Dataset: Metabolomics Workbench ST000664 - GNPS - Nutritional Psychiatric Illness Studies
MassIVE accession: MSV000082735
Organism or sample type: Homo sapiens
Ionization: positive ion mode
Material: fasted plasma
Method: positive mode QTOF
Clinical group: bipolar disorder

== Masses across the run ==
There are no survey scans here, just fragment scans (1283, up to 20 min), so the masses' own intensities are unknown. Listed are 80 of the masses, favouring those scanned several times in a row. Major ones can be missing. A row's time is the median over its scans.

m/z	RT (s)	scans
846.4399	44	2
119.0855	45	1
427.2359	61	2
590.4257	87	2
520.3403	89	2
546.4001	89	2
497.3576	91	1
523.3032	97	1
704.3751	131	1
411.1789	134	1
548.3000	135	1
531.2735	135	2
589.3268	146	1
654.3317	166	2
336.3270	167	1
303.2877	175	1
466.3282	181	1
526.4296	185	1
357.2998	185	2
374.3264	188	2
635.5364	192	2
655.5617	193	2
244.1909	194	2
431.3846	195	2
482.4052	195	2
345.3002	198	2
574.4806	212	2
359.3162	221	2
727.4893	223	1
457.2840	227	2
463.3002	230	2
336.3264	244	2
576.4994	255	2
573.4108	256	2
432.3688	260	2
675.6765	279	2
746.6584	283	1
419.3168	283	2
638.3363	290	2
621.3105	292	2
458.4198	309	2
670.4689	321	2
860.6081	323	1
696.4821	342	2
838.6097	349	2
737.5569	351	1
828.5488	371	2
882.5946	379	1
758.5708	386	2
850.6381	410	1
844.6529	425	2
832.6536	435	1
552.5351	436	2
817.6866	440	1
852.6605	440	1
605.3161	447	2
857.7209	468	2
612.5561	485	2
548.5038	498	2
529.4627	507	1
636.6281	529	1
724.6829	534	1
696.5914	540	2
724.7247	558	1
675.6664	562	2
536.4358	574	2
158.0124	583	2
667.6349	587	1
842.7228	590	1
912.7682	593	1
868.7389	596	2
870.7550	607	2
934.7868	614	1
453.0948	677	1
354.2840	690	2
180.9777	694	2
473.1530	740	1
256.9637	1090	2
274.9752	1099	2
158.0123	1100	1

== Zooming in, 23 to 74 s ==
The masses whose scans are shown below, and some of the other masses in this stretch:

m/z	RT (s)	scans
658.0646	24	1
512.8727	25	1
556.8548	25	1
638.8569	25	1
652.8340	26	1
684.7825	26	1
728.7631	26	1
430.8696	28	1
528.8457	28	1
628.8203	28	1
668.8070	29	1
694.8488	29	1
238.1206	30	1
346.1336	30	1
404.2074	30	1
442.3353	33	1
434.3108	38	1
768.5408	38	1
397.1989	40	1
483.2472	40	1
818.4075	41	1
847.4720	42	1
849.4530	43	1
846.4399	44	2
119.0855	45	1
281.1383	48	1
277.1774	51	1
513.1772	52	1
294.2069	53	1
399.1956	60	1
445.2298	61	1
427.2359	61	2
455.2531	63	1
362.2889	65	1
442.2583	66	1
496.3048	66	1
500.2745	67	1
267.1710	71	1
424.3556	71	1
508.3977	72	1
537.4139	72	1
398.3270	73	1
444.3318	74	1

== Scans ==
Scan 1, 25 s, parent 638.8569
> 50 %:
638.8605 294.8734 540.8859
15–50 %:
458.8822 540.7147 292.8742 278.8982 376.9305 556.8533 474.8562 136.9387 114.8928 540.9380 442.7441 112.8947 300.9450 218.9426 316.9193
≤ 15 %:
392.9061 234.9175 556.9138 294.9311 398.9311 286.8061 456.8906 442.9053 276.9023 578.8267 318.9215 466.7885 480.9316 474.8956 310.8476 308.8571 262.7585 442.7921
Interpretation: Reads as inorganic or metal-containing ion. (p = 0.80)

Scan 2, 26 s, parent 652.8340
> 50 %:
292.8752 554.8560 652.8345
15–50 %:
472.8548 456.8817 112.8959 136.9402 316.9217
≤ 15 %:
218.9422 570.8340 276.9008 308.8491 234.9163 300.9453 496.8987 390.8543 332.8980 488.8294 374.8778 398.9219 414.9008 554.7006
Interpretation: Reads as inorganic or metal-containing ion. (p = 0.80)

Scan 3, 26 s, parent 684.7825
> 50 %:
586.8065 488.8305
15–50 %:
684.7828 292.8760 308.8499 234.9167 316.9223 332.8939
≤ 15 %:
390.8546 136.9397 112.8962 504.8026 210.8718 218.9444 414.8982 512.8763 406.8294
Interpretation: Reads as inorganic or metal-containing ion. (p = 0.80)

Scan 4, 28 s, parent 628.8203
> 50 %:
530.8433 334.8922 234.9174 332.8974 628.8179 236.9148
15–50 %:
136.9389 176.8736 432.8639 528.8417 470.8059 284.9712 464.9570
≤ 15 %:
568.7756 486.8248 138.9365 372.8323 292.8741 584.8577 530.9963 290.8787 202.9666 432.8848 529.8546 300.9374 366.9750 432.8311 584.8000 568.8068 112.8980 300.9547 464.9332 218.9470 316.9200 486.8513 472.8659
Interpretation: Reads as inorganic or metal-containing ion. (p = 0.80)

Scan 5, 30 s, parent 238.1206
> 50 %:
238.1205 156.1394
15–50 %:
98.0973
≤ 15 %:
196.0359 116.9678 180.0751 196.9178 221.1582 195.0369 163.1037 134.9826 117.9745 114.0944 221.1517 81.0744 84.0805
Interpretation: Small ions: 98.0973 C6H12N+, 84.0805 C5H10N+. Formula: undetermined. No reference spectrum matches.

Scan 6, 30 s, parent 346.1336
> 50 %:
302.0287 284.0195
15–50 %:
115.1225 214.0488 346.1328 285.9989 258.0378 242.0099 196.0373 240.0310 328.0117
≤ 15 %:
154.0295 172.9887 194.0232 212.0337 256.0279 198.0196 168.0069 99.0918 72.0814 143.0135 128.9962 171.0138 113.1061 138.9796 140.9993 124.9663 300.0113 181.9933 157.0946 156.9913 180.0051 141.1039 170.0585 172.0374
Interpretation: Reads as metal adduct ion. (p = 0.61)

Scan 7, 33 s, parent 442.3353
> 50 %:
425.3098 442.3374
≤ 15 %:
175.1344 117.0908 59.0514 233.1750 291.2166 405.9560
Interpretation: Precursor loses NH3 to 425.3098. Likely PPG (7), CC(O)COC(C)COC(C)COC(C)COC(C)COC(C)COC(C)CO or a close isomer (C21H44O8, [M+NH4]+). (p = 0.77). Likely class: Organooxygen compounds.
Ranked candidates for C21H44O8 [M+NH4]+:
- 0.41 PPG (7), CC(O)COC(C)COC(C)COC(C)COC(C)COC(C)COC(C)CO
- 0.07 CC(O)COCC(C)OCC(C)OCC(C)OCC(C)OCC(C)OCC(C)O
- 0.06 OCCCOCCCOCCCOCCCOCCCOCCCOCCCO
- 0.46 not listed

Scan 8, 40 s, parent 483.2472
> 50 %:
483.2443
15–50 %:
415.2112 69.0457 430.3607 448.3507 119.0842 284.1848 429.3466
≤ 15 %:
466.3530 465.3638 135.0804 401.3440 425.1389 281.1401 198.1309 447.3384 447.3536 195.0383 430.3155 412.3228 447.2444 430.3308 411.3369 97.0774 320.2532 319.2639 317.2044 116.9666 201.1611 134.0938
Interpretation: Small ions: 97.0774 C5H9N2+, 69.0457 C3H5N2+. Formula: undetermined. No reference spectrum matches.

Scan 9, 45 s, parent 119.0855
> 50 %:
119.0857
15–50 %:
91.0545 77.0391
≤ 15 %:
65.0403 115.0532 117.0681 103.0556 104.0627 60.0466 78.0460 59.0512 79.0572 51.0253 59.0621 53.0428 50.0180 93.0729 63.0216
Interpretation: Precursor loses C2H4 to 91.0545, C3H6 to 77.0391. Best ion formula, uncertain: C9H11+. This spectrum alone may not be enough to confirm it. (p = 0.60)

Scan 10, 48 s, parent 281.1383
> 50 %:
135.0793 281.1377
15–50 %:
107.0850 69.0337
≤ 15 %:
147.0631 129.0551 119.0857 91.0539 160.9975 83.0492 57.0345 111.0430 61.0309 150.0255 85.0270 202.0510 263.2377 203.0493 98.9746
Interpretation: Precursor loses C6H10O4 to 135.0793, C6H10O5 to 119.0857. Best ion formula, uncertain: C15H21O5+. This scan alone may not settle the call.

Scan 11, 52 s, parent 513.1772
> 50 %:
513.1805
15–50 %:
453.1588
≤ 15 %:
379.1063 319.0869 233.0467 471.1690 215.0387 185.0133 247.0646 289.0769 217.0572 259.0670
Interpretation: Precursor loses C2H4O2 to 453.1588. Tentative formulas, best first: C24H33O10S+, score 0.12. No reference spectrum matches.

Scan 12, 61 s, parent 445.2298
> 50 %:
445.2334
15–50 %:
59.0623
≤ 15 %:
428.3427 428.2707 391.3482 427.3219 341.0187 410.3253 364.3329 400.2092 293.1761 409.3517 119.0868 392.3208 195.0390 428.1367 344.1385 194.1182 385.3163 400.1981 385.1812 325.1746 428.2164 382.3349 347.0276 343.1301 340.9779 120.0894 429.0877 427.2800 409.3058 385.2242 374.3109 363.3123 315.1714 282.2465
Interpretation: Precursor loses CH3NO to 400.2092. Small ions: 119.0868 C9H11+. Formula: undetermined. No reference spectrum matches.

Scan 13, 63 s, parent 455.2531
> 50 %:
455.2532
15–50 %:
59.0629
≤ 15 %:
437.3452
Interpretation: Composition C26H35N2O5+; not identified further. Another ion of the same compound would help confirm this.

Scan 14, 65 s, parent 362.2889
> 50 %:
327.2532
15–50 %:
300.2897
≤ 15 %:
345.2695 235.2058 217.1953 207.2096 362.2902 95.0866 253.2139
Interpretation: Precursor loses H2O + NH3 to 327.2532. Tentatively the lipid MG 16:1;O (C19H36O5, [M+NH4]+). (p = 0.79)

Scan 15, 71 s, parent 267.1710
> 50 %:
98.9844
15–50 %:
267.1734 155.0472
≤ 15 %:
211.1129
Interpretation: Assigned product ions: 155.0472 C4H12O4P+, 98.9844 H4O4P+. [M+H]+ of C12H27O4P: Tributyl phosphate, CCCCOP(=O)(OCCCC)OCCCC. (p = 0.92).
Ranked candidates for C12H27O4P [M+H]+:
- 0.92 Tributyl phosphate, CCCCOP(=O)(OCCCC)OCCCC
- 0.08 not listed

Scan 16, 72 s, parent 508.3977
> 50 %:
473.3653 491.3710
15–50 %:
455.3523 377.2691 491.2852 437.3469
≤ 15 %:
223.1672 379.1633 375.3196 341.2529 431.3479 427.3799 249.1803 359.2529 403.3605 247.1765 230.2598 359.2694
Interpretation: C30H54NO5+; most likely C30H50O5 as [M+NH4]+. No structure assigned. (p = 0.94)

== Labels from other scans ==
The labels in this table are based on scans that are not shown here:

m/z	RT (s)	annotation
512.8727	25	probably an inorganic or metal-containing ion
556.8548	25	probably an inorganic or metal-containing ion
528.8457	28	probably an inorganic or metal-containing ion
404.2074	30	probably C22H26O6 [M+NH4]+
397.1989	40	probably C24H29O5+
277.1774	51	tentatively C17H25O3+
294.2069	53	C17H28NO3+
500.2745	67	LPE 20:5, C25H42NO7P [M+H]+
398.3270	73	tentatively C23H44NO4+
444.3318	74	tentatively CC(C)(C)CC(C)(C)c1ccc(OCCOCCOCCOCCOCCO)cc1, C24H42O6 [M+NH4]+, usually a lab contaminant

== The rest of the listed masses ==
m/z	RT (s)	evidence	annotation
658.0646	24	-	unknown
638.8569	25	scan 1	probably an inorganic or metal-containing ion
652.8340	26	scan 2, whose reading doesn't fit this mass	unknown
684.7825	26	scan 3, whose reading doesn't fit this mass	unknown
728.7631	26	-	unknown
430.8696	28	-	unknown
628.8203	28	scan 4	probably an inorganic or metal-containing ion
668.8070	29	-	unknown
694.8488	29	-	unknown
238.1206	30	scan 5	unknown
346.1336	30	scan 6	probably a metal adduct ion
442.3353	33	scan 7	likely PPG (7) or an isomer, C21H44O8 [M+NH4]+, usually a lab contaminant
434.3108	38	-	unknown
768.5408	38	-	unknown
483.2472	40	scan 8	unknown
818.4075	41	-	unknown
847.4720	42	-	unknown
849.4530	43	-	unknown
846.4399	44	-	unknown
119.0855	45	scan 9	tentatively C9H11+
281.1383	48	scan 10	tentatively C15H21O5+
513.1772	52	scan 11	unknown
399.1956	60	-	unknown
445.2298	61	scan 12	unknown
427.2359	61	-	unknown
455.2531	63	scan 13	probably C26H35N2O5+
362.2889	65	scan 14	tentatively MG 16:1;O, C19H36O5 [M+NH4]+
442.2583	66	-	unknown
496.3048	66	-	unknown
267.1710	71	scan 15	Tributyl phosphate, C12H27O4P [M+H]+, usually a lab contaminant
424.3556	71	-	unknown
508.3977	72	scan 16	probably C30H50O5 [M+NH4]+
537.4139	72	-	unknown